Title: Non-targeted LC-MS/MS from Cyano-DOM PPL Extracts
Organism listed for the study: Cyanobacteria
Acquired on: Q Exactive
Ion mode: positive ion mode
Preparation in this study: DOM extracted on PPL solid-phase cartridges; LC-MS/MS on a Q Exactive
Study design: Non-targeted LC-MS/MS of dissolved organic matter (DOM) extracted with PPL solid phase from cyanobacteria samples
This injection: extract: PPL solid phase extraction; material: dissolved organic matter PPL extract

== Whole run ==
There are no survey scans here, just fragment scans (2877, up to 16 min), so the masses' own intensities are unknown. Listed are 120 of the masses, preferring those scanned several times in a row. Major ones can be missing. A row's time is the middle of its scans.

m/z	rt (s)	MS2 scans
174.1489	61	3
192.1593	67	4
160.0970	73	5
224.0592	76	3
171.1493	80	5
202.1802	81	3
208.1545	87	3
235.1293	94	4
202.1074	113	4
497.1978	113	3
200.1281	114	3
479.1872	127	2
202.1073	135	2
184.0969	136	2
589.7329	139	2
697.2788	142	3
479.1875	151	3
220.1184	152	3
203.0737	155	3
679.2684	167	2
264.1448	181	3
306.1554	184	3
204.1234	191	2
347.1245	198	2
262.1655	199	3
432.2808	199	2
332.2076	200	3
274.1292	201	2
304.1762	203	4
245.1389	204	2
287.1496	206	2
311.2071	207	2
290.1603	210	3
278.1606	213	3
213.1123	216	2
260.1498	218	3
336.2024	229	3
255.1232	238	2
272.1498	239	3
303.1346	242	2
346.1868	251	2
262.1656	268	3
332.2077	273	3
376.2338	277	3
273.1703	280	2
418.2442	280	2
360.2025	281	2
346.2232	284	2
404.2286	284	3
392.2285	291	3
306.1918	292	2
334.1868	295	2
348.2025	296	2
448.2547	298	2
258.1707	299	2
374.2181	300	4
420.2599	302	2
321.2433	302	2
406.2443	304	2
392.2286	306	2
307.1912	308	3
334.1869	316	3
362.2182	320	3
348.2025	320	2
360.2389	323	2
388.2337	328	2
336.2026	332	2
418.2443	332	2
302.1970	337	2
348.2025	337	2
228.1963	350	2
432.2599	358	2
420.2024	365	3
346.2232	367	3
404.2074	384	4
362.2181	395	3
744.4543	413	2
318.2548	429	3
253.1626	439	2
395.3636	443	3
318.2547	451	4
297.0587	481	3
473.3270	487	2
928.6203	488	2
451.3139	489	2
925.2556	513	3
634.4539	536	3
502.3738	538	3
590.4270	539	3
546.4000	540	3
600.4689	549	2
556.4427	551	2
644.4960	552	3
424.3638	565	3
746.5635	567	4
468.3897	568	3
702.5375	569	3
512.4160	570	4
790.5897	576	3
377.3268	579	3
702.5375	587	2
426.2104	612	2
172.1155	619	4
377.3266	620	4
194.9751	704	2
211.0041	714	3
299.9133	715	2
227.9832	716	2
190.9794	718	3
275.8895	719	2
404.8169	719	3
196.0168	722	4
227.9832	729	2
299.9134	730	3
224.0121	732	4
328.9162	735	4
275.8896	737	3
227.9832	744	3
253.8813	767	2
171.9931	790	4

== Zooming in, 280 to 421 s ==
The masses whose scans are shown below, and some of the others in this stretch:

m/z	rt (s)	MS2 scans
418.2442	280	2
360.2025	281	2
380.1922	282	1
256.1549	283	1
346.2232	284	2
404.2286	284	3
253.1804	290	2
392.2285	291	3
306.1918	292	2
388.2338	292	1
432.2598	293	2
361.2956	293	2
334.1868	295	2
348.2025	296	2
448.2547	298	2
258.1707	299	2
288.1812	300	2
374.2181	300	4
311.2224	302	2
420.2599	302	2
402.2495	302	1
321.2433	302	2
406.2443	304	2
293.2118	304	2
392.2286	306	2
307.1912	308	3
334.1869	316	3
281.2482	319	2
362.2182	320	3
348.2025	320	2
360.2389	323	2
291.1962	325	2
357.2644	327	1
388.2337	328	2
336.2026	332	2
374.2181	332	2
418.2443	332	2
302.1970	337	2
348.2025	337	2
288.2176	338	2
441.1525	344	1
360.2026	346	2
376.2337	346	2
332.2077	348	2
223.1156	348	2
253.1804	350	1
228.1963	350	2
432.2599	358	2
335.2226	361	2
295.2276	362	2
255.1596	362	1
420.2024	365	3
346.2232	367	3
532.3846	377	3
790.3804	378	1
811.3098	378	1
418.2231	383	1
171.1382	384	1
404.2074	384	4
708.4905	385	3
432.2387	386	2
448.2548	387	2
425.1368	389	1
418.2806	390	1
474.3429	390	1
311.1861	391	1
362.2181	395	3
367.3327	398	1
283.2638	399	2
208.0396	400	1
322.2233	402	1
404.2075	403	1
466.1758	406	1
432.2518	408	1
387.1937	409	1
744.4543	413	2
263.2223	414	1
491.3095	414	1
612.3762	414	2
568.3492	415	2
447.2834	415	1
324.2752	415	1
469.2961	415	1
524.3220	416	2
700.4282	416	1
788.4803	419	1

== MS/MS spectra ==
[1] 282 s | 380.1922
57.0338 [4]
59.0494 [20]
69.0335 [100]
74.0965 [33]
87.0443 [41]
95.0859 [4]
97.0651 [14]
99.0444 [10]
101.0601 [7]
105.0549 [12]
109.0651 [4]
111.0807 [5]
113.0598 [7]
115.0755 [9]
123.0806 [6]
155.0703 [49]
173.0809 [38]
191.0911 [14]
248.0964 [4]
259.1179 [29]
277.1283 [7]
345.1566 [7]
The ion is C16H30NO9+.
Fragment ions:
  57.0338 = C3H5O+
  59.0494 = C3H7O+
  69.0335 = C4H5O+
  87.0443 = C4H7O2+
  95.0859 = C7H11+
  97.0651 = C6H9O+
  99.0444 = C5H7O2+
  101.0601 = C5H9O2+
  105.0549 = C4H9O3+
  111.0807 = C7H11O+
  113.0598 = C6H9O2+
  115.0755 = C6H11O2+
  123.0806 = C8H11O+
  155.0703 = C8H11O3+
  173.0809 = C8H13O4+
  191.0911 = C8H15O5+ loss of C8H15NO4
  259.1179 = C12H19O6+ loss of C4H11NO3
  277.1283 = C12H21O7+ loss of C4H9NO2

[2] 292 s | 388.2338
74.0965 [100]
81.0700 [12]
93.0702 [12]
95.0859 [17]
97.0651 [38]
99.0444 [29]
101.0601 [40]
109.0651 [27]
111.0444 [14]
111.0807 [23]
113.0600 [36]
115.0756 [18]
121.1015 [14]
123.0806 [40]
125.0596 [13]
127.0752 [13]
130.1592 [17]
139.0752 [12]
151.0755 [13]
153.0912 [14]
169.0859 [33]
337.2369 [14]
Tentative composition C19H34NO7+.
Fragment ions:
  81.0700 = C6H9+
  93.0702 = C7H9+
  95.0859 = C7H11+
  97.0651 = C6H9O+
  99.0444 = C5H7O2+
  101.0601 = C5H9O2+
  109.0651 = C7H9O+
  111.0444 = C6H7O2+
  111.0807 = C7H11O+
  113.0600 = C6H9O2+
  115.0756 = C6H11O2+
  121.1015 = C9H13+
  123.0806 = C8H11O+
  125.0596 = C7H9O2+
  127.0752 = C7H11O2+
  139.0752 = C8H11O2+
  151.0755 = C9H11O2+
  153.0912 = C9H13O2+
  169.0859 = C9H13O3+

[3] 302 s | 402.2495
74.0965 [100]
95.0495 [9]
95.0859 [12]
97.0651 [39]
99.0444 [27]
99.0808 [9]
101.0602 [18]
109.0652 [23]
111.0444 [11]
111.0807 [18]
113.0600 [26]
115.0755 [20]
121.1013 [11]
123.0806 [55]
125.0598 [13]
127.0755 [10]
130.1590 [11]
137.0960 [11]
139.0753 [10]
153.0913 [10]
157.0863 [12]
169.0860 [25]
Tentative composition C20H36NO7+.
Fragment ions:
  95.0495 = C6H7O+
  95.0859 = C7H11+
  97.0651 = C6H9O+
  99.0444 = C5H7O2+
  99.0808 = C6H11O+
  101.0602 = C5H9O2+
  109.0652 = C7H9O+
  111.0444 = C6H7O2+
  111.0807 = C7H11O+
  113.0600 = C6H9O2+
  115.0755 = C6H11O2+
  121.1013 = C9H13+
  123.0806 = C8H11O+
  125.0598 = C7H9O2+
  127.0755 = C7H11O2+
  137.0960 = C9H13O+
  139.0753 = C8H11O2+
  153.0913 = C9H13O2+
  157.0863 = C8H13O3+
  169.0860 = C9H13O3+

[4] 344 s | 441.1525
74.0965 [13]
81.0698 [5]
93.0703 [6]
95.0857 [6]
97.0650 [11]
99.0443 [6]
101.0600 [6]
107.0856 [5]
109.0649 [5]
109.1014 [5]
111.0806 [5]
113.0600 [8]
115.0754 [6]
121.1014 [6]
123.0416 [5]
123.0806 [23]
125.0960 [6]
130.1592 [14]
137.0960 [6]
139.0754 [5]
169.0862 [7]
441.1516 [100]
Ion C22H26NaO8+, likely [M+Na]+ of C22H26O8; structure open. This ion alone may not settle the call.
Fragment ions:
  81.0698 = C6H9+
  93.0703 = C7H9+
  95.0857 = C7H11+
  97.0650 = C6H9O+
  99.0443 = C5H7O2+
  101.0600 = C5H9O2+
  107.0856 = C8H11+
  109.0649 = C7H9O+
  109.1014 = C8H13+
  111.0806 = C7H11O+
  113.0600 = C6H9O2+
  115.0754 = C6H11O2+
  121.1014 = C9H13+
  123.0416 = C5H8NaO2+
  123.0806 = C8H11O+
  125.0960 = C8H13O+
  137.0960 = C9H13O+
  139.0754 = C8H11O2+
  169.0862 = C9H13O3+
  441.1516 = C22H26NaO8+ (precursor)

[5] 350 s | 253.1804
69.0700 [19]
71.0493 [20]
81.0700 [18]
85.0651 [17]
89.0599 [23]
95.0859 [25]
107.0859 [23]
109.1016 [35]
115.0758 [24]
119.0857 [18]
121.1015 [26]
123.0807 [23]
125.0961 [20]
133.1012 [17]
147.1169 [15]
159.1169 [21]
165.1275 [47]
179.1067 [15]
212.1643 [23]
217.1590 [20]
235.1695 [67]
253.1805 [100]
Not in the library, but it fragments like b-Caryophyllene oxide (C=C1CCC2OC2(C)CCC2C1CC2(C)C) offset by +31.9898 = +O2. (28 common, 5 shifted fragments) That gives C15H24O3 ([M+H]+). The scaffold is a hypothesis.
Fragment ions:
  69.0700 = C5H9+ loss of C10H16O3
  81.0700 = C6H9+ loss of C9H16O3
  85.0651 = C5H9O+ loss of C10H16O2
  95.0859 = C7H11+ loss of C8H14O3
  107.0859 = C8H11+ loss of C7H14O3
  109.1016 = C8H13+ loss of C7H12O3
  115.0758 = C6H11O2+ loss of C9H14O
  119.0857 = C9H11+ loss of C6H14O3
  121.1015 = C9H13+ loss of C6H12O3
  123.0807 = C8H11O+ loss of C7H14O2
  125.0961 = C8H13O+ loss of C7H12O2
  133.1012 = C10H13+ loss of C5H12O3
  147.1169 = C11H15+ loss of C4H10O3
  159.1169 = C12H15+
  165.1275 = C11H17O+ loss of C4H8O2
  179.1067 = C11H15O2+ loss of C4H10O
  235.1695 = C15H23O2+ loss of H2O
  253.1805 = C15H25O3+ (precursor)

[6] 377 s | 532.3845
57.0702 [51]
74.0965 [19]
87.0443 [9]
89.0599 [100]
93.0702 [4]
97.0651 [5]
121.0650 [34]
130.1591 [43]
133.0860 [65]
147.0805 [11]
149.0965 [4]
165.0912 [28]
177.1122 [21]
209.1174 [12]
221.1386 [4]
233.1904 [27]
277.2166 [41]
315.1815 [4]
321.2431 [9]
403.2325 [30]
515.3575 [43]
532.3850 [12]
Tentative composition C28H54NO8+.
Fragment ions:
  57.0702 = C4H9+
  87.0443 = C4H7O2+
  97.0651 = C6H9O+
  121.0650 = C8H9O+
  147.0805 = C10H11O+
  165.0912 = C10H13O2+
  209.1174 = C12H17O3+
  233.1904 = C16H25O+
  277.2166 = C18H29O2+
  315.1815 = C16H27O6+
  403.2325 = C20H35O8+ loss of C8H19N
  515.3575 = C28H51O8+ loss of NH3
  532.3850 = C28H54NO8+ (precursor)

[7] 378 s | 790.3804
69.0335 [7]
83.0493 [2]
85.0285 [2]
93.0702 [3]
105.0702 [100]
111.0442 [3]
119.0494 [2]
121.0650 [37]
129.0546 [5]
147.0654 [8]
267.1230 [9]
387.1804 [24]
Ion C44H56NO12+, likely [2M+NH4]+ of C22H26O6; structure open. This ion alone may not settle the call.
Fragment ions:
  69.0335 = C4H5O+
  105.0702 = C8H9+
  121.0650 = C8H9O+
  129.0546 = C6H9O3+
  147.0654 = C6H11O4+
  267.1230 = C14H19O5+
  387.1804 = C22H27O6+

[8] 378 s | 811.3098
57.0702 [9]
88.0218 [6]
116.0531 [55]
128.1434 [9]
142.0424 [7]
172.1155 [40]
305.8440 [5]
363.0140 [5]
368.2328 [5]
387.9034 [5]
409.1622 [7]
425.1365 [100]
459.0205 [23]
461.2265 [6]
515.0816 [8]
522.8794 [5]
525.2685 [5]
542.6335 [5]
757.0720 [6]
Appears at about the same time as scan 7, and the two masses fit one molecule, C22H26O6, as [2M+NH4]+ there and [2M+K]+ here. Without that clue: By mass alone: 128.1434 C8H18N+, 57.0702 C4H9+.

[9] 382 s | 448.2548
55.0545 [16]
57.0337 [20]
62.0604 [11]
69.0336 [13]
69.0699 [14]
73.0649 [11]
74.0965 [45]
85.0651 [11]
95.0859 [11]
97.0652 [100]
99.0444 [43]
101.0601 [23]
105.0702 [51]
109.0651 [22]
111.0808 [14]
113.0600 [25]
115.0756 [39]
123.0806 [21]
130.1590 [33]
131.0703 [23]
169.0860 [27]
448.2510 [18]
Tentative formulas, best first: C21H38NO9+, score 0.84. Under C21H38NO9+: peaks explained: 169.0860 C9H13O3+, 131.0703 C6H11O3+, 123.0806 C8H11O+, 115.0756 C6H11O2+, 113.0600 C6H9O2+, 111.0808 C7H11O+, 109.0651 C7H9O+, 105.0702 C8H9+, 101.0601 C5H9O2+, 99.0444 C5H7O2+, 97.0652 C6H9O+, 95.0859 C7H11+, 85.0651 C5H9O+, 73.0649 C4H9O+, 69.0699 C5H9+, 69.0336 C4H5O+, 57.0337 C3H5O+, 55.0545 C4H7+.

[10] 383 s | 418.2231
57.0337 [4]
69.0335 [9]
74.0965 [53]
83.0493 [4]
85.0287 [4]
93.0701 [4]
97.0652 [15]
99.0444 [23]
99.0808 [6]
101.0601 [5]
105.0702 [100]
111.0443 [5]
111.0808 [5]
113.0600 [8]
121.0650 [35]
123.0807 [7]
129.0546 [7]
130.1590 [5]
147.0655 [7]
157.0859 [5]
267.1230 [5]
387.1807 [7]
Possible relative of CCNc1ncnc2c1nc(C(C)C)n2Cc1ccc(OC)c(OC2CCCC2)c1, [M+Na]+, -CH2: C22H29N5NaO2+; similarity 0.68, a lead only. Tentative formulas, best first: C23H32NO6+, score 0.85. Under C23H32NO6+: fragment formulas: 387.1807 C22H27O6+, 267.1230 C14H19O5+, 157.0859 C8H13O3+, 147.0655 C6H11O4+, 130.1590 C8H20N+, 129.0546 C6H9O3+, 123.0807 C8H11O+, 121.0650 C8H9O+, 113.0600 C6H9O2+, 111.0808 C7H11O+, 111.0443 C6H7O2+, 105.0702 C8H9+, 101.0601 C5H9O2+, 99.0808 C6H11O+, 99.0444 C5H7O2+, 97.0652 C6H9O+, 93.0701 C7H9+, 74.0965 C4H12N+, 69.0335 C4H5O+, 57.0337 C3H5O+.

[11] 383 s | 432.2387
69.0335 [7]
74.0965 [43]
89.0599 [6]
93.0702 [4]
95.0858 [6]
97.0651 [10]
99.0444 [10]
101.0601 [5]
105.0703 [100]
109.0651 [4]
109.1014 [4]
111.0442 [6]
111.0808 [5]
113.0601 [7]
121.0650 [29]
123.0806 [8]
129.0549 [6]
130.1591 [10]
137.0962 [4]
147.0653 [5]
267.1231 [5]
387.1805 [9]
Tentative composition C24H34NO6+. This scan alone may not settle the call.
Fragment ions:
  69.0335 = C4H5O+
  74.0965 = C4H12N+
  93.0702 = C7H9+
  95.0858 = C7H11+
  97.0651 = C6H9O+
  99.0444 = C5H7O2+
  101.0601 = C5H9O2+
  105.0703 = C8H9+
  109.1014 = C8H13+
  111.0442 = C6H7O2+
  111.0808 = C7H11O+
  113.0601 = C6H9O2+
  121.0650 = C8H9O+
  123.0806 = C8H11O+
  129.0549 = C6H9O3+
  130.1591 = C8H20N+
  147.0653 = C6H11O4+
  267.1231 = C14H19O5+ loss of C10H15NO
  387.1805 = C22H27O6+ loss of C2H7N

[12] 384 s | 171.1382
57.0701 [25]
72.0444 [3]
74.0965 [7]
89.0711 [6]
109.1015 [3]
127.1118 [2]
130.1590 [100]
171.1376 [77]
Tentative composition C10H19O2+.

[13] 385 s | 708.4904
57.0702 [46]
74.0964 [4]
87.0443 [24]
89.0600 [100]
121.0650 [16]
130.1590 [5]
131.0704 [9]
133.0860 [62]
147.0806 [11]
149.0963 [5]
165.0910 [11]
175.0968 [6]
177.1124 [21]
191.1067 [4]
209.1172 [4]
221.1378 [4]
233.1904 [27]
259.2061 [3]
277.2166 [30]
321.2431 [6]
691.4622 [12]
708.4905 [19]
Tentatively Octoxynol-11, CC(C)(C)CC(C)(C)c1ccc(OCCOCCOCCOCCOCCOCCOCCOCCOCCOCCOCCO)cc1 (C36H66O12, [M+NH4]+).
Fragment ions:
  57.0702 = C4H9+
  87.0443 = C4H7O2+
  89.0600 = C4H9O2+
  121.0650 = C8H9O+
  131.0704 = C6H11O3+
  133.0860 = C6H13O3+
  147.0806 = C10H11O+
  149.0963 = C10H13O+
  165.0910 = C10H13O2+
  175.0968 = C8H15O4+
  177.1124 = C8H17O4+
  233.1904 = C16H25O+
  277.2166 = C18H29O2+
  321.2431 = C20H33O3+
  691.4622 = C36H67O12+ loss of NH3
  708.4905 = C36H70NO12+ (precursor)
Possible structures for C36H66O12 [M+NH4]+ (probability):
  Octoxynol-11, CC(C)(C)CC(C)(C)c1ccc(OCCOCCOCCOCCOCCOCCOCCOCCOCCOCCOCCO)cc1: 65%
  CCCCCCCCc1ccc(OCCOCCOCCOCCOCCOCCOCCOCCOCCOCCOCCO)cc1: 3%
  not listed: 32%

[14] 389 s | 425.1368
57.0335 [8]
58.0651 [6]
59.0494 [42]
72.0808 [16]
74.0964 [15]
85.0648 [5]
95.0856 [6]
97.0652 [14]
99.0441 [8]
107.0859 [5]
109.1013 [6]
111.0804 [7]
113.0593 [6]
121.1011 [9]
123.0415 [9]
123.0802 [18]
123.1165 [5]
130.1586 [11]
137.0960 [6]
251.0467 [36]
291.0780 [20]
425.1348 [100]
Tentative composition C22H26KO6+. This ion alone may not settle the call.
Fragment ions:
  57.0335 = C3H5O+
  59.0494 = C3H7O+
  85.0648 = C5H9O+
  95.0856 = C7H11+
  97.0652 = C6H9O+
  99.0441 = C5H7O2+
  107.0859 = C8H11+
  109.1013 = C8H13+
  111.0804 = C7H11O+
  113.0593 = C6H9O2+
  121.1011 = C9H13+
  123.0802 = C8H11O+
  123.1165 = C9H15+
  137.0960 = C9H13O+
  251.0467 = C14H12KO2+ loss of C8H14O4
  291.0780 = C17H16KO2+ loss of C5H10O4
  425.1348 = C22H26KO6+ (precursor)

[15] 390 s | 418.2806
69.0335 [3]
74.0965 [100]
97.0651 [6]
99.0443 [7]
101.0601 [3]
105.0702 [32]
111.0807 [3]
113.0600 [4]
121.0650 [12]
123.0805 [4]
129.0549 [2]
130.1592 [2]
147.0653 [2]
Tentative formulas, best first: C21H40NO7+, score 0.85. Under C21H40NO7+: fragment formulas: 123.0805 C8H11O+, 121.0650 C8H9O+, 113.0600 C6H9O2+, 105.0702 C8H9+, 99.0443 C5H7O2+, 97.0651 C6H9O+.

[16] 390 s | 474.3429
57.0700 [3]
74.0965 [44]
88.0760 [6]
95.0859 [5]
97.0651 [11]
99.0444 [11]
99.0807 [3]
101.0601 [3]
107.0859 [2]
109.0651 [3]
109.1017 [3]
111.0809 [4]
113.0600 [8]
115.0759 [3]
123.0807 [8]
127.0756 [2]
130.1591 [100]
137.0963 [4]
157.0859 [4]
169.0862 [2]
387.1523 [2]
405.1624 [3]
Tentative composition C25H48NO7+. The call may need more than this one scan.
Fragment ions:
  95.0859 = C7H11+
  97.0651 = C6H9O+
  99.0444 = C5H7O2+
  113.0600 = C6H9O2+
  123.0807 = C8H11O+
  137.0963 = C9H13O+

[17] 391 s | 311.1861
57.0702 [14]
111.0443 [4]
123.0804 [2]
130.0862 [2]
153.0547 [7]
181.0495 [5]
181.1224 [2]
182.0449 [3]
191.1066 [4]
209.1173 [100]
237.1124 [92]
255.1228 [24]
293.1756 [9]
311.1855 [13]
Ion C17H27O5+, likely [M+H]+ of C17H26O5; structure open.
Fragment ions:
  57.0702 = C4H9+
  111.0443 = C6H7O2+
  153.0547 = C8H9O3+ loss of C9H18O2
  181.0495 = C9H9O4+ loss of C8H18O
  191.1066 = C12H15O2+ loss of C5H12O3
  209.1173 = C12H17O3+ loss of C5H10O2
  237.1124 = C13H17O4+ loss of C4H10O
  255.1228 = C13H19O5+ loss of C4H8
  293.1756 = C17H25O4+ loss of H2O
  311.1855 = C17H27O5+ (precursor)

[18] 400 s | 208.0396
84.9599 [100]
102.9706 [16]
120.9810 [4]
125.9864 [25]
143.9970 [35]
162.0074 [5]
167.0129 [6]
Probably not a sample metabolite as such: calcium adduct ion, CaC7H10N3O2+.

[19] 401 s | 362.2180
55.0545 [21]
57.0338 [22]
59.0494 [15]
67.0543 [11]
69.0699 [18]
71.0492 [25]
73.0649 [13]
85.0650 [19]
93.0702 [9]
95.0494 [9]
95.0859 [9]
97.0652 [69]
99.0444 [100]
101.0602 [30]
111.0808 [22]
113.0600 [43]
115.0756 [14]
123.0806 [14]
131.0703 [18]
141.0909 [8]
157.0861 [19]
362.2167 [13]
Ion C17H32NO7+, likely [M+NH4]+ of C17H28O7; structure open.
Fragment ions:
  55.0545 = C4H7+
  57.0338 = C3H5O+
  59.0494 = C3H7O+
  67.0543 = C5H7+
  69.0699 = C5H9+
  71.0492 = C4H7O+
  73.0649 = C4H9O+
  85.0650 = C5H9O+
  93.0702 = C7H9+
  95.0494 = C6H7O+
  95.0859 = C7H11+
  97.0652 = C6H9O+
  99.0444 = C5H7O2+
  101.0602 = C5H9O2+
  111.0808 = C7H11O+
  113.0600 = C6H9O2+
  115.0756 = C6H11O2+
  123.0806 = C8H11O+
  131.0703 = C6H11O3+
  141.0909 = C8H13O2+
  157.0861 = C8H13O3+
  362.2167 = C17H32NO7+ (precursor)

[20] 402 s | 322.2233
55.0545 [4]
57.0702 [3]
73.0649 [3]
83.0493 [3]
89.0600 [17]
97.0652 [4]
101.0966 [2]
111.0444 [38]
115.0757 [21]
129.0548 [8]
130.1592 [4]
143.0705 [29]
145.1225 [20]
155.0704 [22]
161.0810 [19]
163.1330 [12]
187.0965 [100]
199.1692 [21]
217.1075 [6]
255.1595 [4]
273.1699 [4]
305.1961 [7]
The ion is C15H32NO6+.
Fragment ions:
  55.0545 = C4H7+
  89.0600 = C4H9O2+
  111.0444 = C6H7O2+
  115.0757 = C6H11O2+
  129.0548 = C6H9O3+
  143.0705 = C7H11O3+
  145.1225 = C8H17O2+ loss of C7H15NO4
  155.0704 = C8H11O3+
  161.0810 = C7H13O4+ loss of C8H19NO2
  163.1330 = C8H19O3+ loss of C7H13NO3
  199.1692 = C12H23O2+ loss of C3H9NO4
  305.1961 = C15H29O6+ loss of NH3

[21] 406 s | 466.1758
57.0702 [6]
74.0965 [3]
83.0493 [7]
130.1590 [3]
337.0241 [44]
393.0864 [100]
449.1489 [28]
Tentative formulas, best first: C28H24N3O4+, score 0.54. Under C28H24N3O4+: assigned product ions: 449.1489 C28H21N2O4+, 393.0864 C24H13N2O4+, 83.0493 C5H7O+, 57.0702 C4H9+. Losses from the precursor: NH3 to 449.1489.

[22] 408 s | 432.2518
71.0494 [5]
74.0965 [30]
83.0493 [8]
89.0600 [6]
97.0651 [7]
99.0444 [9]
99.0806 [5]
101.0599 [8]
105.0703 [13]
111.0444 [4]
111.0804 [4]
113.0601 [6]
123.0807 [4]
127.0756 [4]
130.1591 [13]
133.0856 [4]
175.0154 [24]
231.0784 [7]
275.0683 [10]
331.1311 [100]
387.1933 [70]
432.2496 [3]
Tentative formulas, best first: C21H39NO6P+, score 0.39. Losses from the precursor: C2H7N to 387.1933. By mass alone: 130.1591 C8H20N+, 113.0601 C6H9O2+, 105.0703 C8H9+, 101.0599 C5H9O2+, 99.0806 C6H11O+, 99.0444 C5H7O2+, 97.0651 C6H9O+, 89.0600 C4H9O2+, 83.0493 C5H7O+, 74.0965 C4H12N+.

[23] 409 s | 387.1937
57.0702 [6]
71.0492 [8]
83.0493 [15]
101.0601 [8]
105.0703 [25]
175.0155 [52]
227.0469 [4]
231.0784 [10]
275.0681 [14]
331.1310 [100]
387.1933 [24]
Tentative composition C21H27N2O5+. This scan alone may not settle the call.

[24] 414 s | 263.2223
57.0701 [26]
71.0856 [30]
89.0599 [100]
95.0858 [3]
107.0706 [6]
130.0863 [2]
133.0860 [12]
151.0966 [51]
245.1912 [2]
[M+H]+ of C14H30O4, probably 2-[2-(2-octoxyethoxy)ethoxy]ethanol, CCCCCCCCOCCOCCOCCO.
Fragment ions:
  57.0701 = C4H9+
  71.0856 = C5H11+ loss of C9H20O4
  107.0706 = C4H11O3+ loss of C10H20O
  151.0966 = C6H15O4+ loss of C8H16
Possible structures for C14H30O4 [M+H]+ (probability):
  2-[2-(2-octoxyethoxy)ethoxy]ethanol, CCCCCCCCOCCOCCOCCO: 70%
  2-[2-[2-(2-ethylhexoxy)ethoxy]ethoxy]ethanol, CCCCC(CC)COCCOCCOCCO: 4%
  not listed: 26%

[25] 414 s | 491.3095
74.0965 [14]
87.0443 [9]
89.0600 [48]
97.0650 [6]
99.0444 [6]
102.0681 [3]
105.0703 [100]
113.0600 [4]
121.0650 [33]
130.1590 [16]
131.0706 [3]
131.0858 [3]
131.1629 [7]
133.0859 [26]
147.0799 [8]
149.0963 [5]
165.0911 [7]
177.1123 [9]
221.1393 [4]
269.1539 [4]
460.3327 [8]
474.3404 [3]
Tentative formulas, best first: C25H44N2NaO6+, score 0.16. By mass alone: 133.0859 C6H13O3+, 130.1590 C8H20N+, 121.0650 C8H9O+, 105.0703 C8H9+, 99.0444 C5H7O2+, 97.0650 C6H9O+, 89.0600 C4H9O2+, 87.0443 C4H7O2+, 74.0965 C4H12N+.

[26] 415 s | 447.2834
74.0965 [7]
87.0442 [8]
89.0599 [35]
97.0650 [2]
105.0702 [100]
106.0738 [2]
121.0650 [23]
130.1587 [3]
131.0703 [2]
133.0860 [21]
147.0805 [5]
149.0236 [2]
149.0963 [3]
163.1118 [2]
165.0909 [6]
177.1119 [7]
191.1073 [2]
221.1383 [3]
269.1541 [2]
By mass alone: 133.0860 C6H13O3+, 121.0650 C8H9O+, 105.0702 C8H9+, 89.0599 C4H9O2+, 87.0442 C4H7O2+, 74.0965 C4H12N+.

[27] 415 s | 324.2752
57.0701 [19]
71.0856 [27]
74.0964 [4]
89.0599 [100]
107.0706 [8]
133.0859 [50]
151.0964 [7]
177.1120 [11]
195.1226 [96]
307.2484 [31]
Tentatively CCCCCCCCOCCOCCOCCOCCO (C16H34O5, [M+NH4]+).
Fragment ions:
  57.0701 = C4H9+
  71.0856 = C5H11+
  89.0599 = C4H9O2+
  107.0706 = C4H11O3+
  133.0859 = C6H13O3+
  151.0964 = C6H15O4+ loss of C10H23NO
  177.1120 = C8H17O4+
  195.1226 = C8H19O5+ loss of C8H19N
  307.2484 = C16H35O5+ loss of NH3
Possible structures for C16H34O5 [M+NH4]+ (probability):
  CCCCCCCCOCCOCCOCCOCCO: 64%
  not listed: 36%

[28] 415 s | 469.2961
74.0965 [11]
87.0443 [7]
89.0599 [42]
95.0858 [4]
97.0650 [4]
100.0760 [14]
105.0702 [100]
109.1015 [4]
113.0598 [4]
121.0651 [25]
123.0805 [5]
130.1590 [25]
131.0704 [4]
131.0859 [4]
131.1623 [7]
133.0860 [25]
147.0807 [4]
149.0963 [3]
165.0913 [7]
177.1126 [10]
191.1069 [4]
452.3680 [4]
By mass alone: 133.0860 C6H13O3+, 130.1590 C8H20N+, 123.0805 C8H11O+, 121.0651 C8H9O+, 105.0702 C8H9+, 100.0760 C5H10NO+, 89.0599 C4H9O2+, 87.0443 C4H7O2+, 74.0965 C4H12N+.

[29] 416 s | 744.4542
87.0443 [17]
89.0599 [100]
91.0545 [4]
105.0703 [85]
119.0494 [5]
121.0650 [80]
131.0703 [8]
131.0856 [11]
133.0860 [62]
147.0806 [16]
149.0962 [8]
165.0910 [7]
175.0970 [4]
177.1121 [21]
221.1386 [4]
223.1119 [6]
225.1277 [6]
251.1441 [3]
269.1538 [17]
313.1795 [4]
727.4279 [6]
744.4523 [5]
Ion C38H66NO13+, likely [M+NH4]+ of C38H62O13; structure open.
Fragment ions:
  87.0443 = C4H7O2+
  89.0599 = C4H9O2+
  105.0703 = C8H9+
  119.0494 = C8H7O+
  121.0650 = C8H9O+
  131.0703 = C6H11O3+
  131.0856 = C10H11+
  133.0860 = C6H13O3+
  147.0806 = C10H11O+
  149.0962 = C10H13O+
  165.0910 = C10H13O2+
  175.0970 = C8H15O4+
  177.1121 = C8H17O4+
  223.1119 = C16H15O+
  225.1277 = C16H17O+
  269.1538 = C18H21O2+
  727.4279 = C38H63O13+ loss of NH3
  744.4523 = C38H66NO13+ (precursor)

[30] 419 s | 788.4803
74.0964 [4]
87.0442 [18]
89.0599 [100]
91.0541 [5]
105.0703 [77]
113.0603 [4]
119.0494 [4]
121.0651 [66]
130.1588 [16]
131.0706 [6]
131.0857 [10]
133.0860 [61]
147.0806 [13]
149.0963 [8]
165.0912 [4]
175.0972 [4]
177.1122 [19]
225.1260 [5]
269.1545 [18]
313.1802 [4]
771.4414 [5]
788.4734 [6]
Ion C40H70NO14+, likely [M+NH4]+ of C40H66O14; structure open.
Fragment ions:
  87.0442 = C4H7O2+
  89.0599 = C4H9O2+
  91.0541 = C7H7+
  105.0703 = C8H9+
  119.0494 = C8H7O+
  121.0651 = C8H9O+
  131.0706 = C6H11O3+
  131.0857 = C10H11+
  133.0860 = C6H13O3+
  147.0806 = C10H11O+
  149.0963 = C10H13O+
  165.0912 = C10H13O2+
  177.1122 = C8H17O4+
  269.1545 = C18H21O2+
  313.1802 = C20H25O3+
  788.4734 = C40H70NO14+ (precursor)

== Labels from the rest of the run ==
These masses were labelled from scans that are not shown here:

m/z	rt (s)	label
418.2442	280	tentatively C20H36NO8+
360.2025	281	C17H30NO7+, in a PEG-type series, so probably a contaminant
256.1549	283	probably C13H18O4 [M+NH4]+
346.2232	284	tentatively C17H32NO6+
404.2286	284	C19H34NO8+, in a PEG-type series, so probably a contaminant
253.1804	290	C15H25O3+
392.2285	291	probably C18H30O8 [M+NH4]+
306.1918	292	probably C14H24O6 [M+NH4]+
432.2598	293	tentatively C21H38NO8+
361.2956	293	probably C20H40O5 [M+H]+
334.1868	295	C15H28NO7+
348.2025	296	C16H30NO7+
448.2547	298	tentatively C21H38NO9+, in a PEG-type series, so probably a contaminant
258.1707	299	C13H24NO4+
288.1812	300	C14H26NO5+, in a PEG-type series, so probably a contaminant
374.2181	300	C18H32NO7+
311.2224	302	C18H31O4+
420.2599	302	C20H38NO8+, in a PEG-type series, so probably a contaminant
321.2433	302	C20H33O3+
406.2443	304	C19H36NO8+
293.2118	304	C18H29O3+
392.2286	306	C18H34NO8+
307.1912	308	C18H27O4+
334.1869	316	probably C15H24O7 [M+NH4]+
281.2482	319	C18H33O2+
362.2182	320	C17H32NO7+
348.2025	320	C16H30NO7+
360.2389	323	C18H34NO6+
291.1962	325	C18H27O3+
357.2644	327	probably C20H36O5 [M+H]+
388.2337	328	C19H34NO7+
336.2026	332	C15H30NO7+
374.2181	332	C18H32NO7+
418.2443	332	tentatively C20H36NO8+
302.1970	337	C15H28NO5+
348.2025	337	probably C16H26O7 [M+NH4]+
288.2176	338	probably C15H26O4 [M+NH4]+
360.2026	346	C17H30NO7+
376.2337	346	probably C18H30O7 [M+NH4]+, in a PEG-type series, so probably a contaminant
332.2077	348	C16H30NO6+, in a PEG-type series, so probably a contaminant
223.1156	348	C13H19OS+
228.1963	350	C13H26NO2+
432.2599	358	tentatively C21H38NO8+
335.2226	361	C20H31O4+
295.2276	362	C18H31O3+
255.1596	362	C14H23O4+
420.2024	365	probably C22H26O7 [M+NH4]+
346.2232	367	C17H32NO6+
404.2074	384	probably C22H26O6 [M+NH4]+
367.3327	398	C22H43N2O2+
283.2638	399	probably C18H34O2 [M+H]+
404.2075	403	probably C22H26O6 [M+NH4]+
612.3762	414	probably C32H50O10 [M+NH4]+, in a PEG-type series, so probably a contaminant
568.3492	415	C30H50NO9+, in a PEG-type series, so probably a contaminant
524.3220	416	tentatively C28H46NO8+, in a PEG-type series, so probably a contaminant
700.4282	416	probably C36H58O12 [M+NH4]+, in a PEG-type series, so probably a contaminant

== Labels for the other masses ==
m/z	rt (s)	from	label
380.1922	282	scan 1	C16H30NO9+
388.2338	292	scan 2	tentatively C19H34NO7+
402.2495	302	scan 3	tentatively C20H36NO7+
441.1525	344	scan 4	probably C22H26O8 [M+Na]+
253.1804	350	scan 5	probably C15H24O3 [M+H]+
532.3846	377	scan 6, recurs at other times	tentatively C28H54NO8+ (perhaps background, or a peak's tail)
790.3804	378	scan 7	probably C22H26O6 [2M+NH4]+
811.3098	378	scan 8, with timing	probably [2M+K]+ of the molecule that gives 790.3804 (C22H26O6)
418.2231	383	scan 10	unknown
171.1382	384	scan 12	tentatively C10H19O2+
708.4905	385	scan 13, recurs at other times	tentatively Octoxynol-11, C36H66O12 [M+NH4]+, usually a lab contaminant (perhaps background, or a peak's tail)
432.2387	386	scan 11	tentatively C24H34NO6+
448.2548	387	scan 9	unknown
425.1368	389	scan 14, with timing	probably [M+K]+ of the molecule that gives 404.2074 (C22H26O6)
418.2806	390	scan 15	unknown
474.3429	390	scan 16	tentatively C25H48NO7+
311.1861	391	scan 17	probably C17H26O5 [M+H]+
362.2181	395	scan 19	probably C17H28O7 [M+NH4]+
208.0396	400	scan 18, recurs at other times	probably a calcium adduct ion (perhaps background, or a peak's tail)
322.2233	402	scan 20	C15H32NO6+
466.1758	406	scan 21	unknown
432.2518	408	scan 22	unknown
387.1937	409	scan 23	tentatively C21H27N2O5+
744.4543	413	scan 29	probably C38H62O13 [M+NH4]+, in a PEG-type series, so probably a contaminant
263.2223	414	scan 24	likely 2-[2-(2-octoxyethoxy)ethoxy]ethanol, C14H30O4 [M+H]+, usually a lab contaminant
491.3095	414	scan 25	unknown
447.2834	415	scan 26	unknown
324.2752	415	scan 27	tentatively CCCCCCCCOCCOCCOCCOCCO, C16H34O5 [M+NH4]+, usually a lab contaminant
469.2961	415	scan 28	unknown
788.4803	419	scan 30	probably C40H66O14 [M+NH4]+, in a PEG-type series, so probably a contaminant

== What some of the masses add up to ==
- At 378 s, 2 masses probably come from one molecule, C22H26O6: 790.3804 [2M+NH4]+ and 811.3098 [2M+K]+.
- At 384 s, 2 masses probably come from one molecule, C22H26O6: 404.2074 [M+NH4]+ and 425.1368 [M+K]+.